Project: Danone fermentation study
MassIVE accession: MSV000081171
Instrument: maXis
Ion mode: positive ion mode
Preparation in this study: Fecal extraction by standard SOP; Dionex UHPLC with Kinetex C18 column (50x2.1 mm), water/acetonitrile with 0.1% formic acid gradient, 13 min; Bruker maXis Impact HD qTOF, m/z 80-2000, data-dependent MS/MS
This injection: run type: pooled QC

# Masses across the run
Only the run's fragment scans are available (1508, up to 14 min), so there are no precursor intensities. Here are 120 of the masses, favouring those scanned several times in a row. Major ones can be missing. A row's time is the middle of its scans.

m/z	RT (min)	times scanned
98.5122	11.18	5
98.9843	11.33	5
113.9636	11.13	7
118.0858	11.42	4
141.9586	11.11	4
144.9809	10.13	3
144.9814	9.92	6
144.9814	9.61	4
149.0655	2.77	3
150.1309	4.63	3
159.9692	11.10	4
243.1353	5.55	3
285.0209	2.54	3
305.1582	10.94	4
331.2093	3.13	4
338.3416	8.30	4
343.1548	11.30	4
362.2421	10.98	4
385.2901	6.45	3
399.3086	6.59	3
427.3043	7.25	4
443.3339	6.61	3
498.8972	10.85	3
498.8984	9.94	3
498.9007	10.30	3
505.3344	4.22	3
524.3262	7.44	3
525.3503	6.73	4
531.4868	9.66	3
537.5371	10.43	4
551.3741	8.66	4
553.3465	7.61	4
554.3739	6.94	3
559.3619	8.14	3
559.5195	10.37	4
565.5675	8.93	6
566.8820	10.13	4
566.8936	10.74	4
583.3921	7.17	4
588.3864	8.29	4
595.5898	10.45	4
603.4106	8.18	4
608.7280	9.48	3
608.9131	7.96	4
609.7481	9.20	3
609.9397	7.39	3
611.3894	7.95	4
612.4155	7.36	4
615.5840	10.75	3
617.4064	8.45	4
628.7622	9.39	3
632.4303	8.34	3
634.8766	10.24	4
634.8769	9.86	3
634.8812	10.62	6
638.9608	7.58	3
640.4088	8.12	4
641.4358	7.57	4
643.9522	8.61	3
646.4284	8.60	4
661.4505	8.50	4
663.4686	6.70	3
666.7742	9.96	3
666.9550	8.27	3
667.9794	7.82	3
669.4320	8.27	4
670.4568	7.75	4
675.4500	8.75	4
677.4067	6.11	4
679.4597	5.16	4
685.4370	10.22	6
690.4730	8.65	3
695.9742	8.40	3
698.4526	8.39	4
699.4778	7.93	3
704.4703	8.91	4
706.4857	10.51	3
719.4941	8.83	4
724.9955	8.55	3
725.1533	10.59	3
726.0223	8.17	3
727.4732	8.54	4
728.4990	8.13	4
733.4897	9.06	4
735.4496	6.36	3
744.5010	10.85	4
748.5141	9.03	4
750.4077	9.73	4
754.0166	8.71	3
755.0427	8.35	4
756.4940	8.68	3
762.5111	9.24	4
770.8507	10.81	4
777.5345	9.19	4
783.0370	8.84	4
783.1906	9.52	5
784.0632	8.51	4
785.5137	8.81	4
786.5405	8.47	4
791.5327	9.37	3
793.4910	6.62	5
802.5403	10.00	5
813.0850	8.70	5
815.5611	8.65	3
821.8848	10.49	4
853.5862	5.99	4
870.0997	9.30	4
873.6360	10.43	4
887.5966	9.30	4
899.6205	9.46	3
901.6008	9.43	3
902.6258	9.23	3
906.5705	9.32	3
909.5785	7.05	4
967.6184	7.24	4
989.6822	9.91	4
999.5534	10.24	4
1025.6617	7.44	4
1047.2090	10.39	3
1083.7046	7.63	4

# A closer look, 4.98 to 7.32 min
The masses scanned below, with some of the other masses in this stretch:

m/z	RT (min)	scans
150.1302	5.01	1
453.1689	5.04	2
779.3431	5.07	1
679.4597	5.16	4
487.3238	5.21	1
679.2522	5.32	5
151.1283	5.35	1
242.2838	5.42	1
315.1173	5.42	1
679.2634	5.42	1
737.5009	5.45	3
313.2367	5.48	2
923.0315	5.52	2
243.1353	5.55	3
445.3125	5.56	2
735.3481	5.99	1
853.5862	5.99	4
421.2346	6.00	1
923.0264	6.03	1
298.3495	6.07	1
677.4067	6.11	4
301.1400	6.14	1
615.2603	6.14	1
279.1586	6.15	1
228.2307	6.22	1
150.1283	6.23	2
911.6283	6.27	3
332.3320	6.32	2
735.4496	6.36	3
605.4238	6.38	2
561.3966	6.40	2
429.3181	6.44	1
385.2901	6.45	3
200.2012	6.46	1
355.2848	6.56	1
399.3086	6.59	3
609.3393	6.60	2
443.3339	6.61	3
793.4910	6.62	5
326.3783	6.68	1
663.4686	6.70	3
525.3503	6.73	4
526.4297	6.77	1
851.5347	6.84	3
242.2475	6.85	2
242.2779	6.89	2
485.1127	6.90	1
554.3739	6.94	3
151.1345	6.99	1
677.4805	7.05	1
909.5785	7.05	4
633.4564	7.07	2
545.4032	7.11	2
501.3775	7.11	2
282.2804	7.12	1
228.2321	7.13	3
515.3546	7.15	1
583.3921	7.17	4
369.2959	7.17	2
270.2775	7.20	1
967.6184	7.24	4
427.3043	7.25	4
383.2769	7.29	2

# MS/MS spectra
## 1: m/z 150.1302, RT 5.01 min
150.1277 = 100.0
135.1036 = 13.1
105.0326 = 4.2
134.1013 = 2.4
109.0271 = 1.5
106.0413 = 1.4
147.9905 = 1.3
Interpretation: Tentative composition C10H16N+. (p = 0.83).
Assigned peaks: 135.1036 = C9H13N+•; 150.1277 = C10H16N+ (precursor)

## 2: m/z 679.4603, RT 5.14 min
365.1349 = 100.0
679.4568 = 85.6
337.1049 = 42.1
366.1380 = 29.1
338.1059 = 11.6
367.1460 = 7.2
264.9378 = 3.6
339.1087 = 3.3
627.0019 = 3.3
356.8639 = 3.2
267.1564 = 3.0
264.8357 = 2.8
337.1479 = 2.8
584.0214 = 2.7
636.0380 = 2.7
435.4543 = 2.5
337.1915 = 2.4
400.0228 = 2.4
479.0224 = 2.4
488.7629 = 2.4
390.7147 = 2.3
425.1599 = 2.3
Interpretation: Tentative composition C33H68NaO12+. Another ion of the same compound would help confirm this.

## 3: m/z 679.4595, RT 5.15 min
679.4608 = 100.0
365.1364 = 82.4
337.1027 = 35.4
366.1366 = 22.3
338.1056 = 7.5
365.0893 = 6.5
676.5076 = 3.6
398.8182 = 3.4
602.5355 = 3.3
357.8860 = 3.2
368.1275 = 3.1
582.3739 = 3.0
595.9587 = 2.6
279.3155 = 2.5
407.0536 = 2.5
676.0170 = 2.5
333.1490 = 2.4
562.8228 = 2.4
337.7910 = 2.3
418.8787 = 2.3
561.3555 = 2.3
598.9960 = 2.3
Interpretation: Tentative composition C33H68NaO12+. Another ion of the same compound would help confirm this.

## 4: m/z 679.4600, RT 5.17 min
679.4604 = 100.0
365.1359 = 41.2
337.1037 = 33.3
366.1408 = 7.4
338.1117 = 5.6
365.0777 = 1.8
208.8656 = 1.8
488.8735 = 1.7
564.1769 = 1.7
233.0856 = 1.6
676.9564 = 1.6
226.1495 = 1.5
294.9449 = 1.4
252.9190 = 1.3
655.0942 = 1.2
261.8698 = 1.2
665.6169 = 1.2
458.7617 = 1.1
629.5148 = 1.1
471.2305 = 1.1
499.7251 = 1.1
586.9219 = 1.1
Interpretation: Tentative composition C33H68NaO12+. Another ion of the same compound would help confirm this.

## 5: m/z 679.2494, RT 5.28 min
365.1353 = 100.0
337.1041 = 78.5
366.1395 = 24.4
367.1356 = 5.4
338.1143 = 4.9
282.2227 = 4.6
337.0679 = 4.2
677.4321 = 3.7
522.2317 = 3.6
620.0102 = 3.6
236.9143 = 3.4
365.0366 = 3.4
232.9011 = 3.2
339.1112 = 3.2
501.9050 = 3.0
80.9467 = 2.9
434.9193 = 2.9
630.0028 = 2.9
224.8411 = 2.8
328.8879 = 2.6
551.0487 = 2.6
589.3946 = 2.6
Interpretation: Candidate ion formulas, none certain: C35H39N2O12+, score 0.09. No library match.

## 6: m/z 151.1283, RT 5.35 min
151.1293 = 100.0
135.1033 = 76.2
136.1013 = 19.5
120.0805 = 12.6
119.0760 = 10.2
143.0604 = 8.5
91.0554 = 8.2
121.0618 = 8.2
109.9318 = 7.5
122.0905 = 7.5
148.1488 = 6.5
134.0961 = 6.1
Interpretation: No confident formula. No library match.

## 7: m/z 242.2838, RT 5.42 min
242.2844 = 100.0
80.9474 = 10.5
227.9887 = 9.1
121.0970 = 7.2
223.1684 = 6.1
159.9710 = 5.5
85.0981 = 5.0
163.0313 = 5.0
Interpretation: Tentative composition C16H36N+.

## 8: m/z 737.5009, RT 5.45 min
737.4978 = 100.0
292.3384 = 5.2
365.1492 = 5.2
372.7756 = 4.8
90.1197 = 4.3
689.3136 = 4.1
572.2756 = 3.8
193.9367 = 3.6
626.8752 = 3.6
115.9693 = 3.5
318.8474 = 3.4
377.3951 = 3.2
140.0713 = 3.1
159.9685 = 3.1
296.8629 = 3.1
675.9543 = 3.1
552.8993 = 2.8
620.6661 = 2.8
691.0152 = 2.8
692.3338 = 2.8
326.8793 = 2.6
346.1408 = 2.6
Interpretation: The ion is C36H74NaO13+. Another ion of the same compound would help confirm this.

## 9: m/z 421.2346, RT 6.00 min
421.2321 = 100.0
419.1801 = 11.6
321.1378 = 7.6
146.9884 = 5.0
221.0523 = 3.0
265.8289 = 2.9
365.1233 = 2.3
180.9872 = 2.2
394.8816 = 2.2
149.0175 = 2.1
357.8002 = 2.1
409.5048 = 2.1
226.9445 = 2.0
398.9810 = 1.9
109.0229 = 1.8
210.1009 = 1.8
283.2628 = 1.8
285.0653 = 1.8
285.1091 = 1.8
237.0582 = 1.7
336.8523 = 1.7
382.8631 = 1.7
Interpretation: Tentative composition C18H39NaO7P+. A better scan would help confirm this.

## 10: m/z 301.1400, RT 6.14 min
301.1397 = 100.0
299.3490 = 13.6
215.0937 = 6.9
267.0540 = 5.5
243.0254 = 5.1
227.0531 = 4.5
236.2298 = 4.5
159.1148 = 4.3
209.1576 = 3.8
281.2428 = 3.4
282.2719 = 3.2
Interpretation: Tentative composition C16H22NaO4+. A better scan would help confirm this.

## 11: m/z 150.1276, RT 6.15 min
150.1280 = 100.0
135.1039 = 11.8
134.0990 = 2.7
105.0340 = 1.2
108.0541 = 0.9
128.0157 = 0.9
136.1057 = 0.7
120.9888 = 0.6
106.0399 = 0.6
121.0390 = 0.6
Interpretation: Tentative composition C10H16N+. A better scan would help confirm this. (p = 0.88).
Assigned peaks: 135.1039 = C9H13N+•; 150.1280 = C10H16N+ (precursor)

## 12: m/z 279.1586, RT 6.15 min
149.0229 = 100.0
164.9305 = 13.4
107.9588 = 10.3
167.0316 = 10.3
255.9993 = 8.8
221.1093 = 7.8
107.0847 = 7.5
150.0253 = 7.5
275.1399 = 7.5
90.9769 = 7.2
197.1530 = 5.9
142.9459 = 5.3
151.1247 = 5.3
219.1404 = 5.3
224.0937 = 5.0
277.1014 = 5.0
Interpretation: C16H23O4+; most likely C16H22O4 as [M+H]+. No structure assigned. (p = 0.90).
Assigned peaks: 107.0847 = C8H11+ (loss of C8H12O4); 149.0229 = C8H5O3+ (loss of C8H18O); 197.1530 = C12H21O2+ (loss of C4H2O2)

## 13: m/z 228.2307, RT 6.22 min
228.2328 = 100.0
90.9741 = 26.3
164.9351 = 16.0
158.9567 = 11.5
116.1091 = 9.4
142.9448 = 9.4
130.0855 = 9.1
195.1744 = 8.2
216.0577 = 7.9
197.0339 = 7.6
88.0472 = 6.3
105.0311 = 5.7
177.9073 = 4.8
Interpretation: Tentative composition C14H30NO+. A better scan would help confirm this.

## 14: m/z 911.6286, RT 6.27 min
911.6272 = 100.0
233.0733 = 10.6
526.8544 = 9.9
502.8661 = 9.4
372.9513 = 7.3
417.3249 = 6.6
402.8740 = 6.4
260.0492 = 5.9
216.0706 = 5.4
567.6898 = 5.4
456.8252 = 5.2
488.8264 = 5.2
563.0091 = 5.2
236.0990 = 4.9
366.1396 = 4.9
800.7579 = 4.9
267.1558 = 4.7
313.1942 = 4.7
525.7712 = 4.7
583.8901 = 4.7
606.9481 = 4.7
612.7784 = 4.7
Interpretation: Tentative composition C45H92NaO16+. Another ion of the same compound would help confirm this.

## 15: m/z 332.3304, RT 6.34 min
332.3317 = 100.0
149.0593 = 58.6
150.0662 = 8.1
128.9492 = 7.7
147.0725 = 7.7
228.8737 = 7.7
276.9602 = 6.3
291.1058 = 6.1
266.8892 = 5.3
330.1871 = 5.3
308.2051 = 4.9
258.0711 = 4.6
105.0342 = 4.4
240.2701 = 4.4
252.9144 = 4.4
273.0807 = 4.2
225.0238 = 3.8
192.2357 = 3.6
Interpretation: Tentative composition C23H42N+. A better scan would help confirm this.

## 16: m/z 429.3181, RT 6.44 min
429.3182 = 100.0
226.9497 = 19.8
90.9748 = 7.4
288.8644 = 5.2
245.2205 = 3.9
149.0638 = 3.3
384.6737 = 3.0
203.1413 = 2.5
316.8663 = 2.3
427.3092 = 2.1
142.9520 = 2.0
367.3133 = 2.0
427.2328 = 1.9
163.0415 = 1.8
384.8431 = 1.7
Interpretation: Tentative composition C22H46NaO6+. A better scan would help confirm this.

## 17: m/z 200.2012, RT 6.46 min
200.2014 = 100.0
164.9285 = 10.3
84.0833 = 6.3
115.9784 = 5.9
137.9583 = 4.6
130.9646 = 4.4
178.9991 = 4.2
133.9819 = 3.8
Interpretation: Tentative composition C12H26NO+.

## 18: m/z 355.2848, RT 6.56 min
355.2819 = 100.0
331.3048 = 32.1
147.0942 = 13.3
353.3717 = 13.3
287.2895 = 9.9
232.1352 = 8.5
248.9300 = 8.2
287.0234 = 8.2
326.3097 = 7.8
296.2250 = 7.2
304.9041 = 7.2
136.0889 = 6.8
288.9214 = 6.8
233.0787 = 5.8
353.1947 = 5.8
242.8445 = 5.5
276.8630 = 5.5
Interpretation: Tentative composition C21H39O4+. A better scan would help confirm this.

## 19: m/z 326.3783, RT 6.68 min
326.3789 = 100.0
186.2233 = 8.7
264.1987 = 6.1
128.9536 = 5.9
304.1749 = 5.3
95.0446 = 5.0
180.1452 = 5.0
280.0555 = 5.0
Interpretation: Tentative composition C22H48N+.

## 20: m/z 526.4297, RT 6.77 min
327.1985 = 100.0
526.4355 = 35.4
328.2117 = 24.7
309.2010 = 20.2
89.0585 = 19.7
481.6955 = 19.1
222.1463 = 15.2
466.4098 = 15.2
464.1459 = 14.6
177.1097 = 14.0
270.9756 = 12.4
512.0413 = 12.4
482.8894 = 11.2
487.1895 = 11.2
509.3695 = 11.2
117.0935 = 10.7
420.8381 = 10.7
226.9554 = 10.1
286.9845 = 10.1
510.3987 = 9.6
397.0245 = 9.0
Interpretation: Tentative composition C27H60NO8+. A better scan would help confirm this.

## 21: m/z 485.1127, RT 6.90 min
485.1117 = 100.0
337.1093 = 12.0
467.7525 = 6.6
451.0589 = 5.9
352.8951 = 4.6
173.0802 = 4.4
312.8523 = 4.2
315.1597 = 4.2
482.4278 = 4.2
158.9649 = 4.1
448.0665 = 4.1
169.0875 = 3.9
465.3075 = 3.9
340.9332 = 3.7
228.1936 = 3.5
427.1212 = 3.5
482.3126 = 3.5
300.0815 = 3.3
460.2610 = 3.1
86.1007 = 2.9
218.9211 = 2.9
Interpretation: Tentative composition C23H21F3N2NaO3S+. Another ion of the same compound would help confirm this.

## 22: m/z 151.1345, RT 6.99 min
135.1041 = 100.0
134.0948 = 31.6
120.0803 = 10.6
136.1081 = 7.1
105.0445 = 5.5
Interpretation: No confident formula. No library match.

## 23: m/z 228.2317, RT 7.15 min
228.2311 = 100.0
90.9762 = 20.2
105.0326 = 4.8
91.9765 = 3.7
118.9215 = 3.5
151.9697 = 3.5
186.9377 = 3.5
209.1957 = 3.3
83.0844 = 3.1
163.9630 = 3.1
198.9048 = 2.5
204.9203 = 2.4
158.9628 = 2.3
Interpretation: The ion is C14H30NO+. A better scan would help confirm this.

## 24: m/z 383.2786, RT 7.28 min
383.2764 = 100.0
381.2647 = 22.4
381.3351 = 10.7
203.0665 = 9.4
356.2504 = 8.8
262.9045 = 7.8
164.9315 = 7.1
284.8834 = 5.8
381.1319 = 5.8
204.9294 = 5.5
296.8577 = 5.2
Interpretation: Tentative composition C22H39O5+.

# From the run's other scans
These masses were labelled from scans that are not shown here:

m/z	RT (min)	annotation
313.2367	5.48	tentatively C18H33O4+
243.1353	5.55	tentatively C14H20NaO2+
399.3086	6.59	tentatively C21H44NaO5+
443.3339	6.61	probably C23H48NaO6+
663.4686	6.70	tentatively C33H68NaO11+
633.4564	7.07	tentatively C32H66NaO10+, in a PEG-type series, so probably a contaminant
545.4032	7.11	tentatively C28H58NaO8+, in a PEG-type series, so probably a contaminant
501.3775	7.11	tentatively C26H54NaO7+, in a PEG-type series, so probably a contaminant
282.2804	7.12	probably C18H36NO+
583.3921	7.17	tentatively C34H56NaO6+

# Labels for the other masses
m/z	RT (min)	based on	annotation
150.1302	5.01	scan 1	tentatively C10H16N+
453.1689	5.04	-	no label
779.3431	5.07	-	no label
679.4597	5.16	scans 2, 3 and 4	tentatively C33H68NaO12+
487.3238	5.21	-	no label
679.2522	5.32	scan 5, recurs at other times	no label (perhaps background, or a peak's tail)
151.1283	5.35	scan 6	no label
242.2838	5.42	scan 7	tentatively C16H36N+
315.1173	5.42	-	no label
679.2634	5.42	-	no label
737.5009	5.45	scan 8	probably C36H74NaO13+
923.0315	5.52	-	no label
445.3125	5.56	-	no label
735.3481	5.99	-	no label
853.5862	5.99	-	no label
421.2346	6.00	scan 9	tentatively C18H39NaO7P+
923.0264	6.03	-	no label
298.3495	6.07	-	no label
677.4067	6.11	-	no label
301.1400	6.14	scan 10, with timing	probably [M+Na]+ of the molecule that gives 279.1586 (C16H22O4)
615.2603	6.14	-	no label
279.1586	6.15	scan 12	probably C16H22O4 [M+H]+
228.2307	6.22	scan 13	tentatively C14H30NO+
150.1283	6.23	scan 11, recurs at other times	tentatively C10H16N+ (perhaps background, or a peak's tail)
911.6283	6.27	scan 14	tentatively C45H92NaO16+
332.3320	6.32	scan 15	tentatively C23H42N+
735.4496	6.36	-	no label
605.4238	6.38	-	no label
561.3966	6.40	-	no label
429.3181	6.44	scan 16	tentatively C22H46NaO6+
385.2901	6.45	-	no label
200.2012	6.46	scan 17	tentatively C12H26NO+
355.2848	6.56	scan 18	tentatively C21H39O4+
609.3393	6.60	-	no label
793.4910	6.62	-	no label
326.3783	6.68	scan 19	tentatively C22H48N+
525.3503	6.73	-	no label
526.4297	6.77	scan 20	tentatively C27H60NO8+
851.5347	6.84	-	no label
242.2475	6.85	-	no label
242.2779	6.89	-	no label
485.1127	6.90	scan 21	tentatively C23H21F3N2NaO3S+
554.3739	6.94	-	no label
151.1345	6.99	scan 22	no label
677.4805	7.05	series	likely a PEG-type polymer or detergent, in a series with steps of C2H4O
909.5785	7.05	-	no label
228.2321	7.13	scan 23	probably C14H30NO+
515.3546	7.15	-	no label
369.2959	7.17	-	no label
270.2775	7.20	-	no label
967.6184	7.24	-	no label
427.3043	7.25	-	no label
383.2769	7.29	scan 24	tentatively C22H39O5+

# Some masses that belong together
- At 6.15 min, 2 masses probably come from one molecule, C16H22O4: 279.1586 [M+H]+ and 301.1400 [M+Na]+.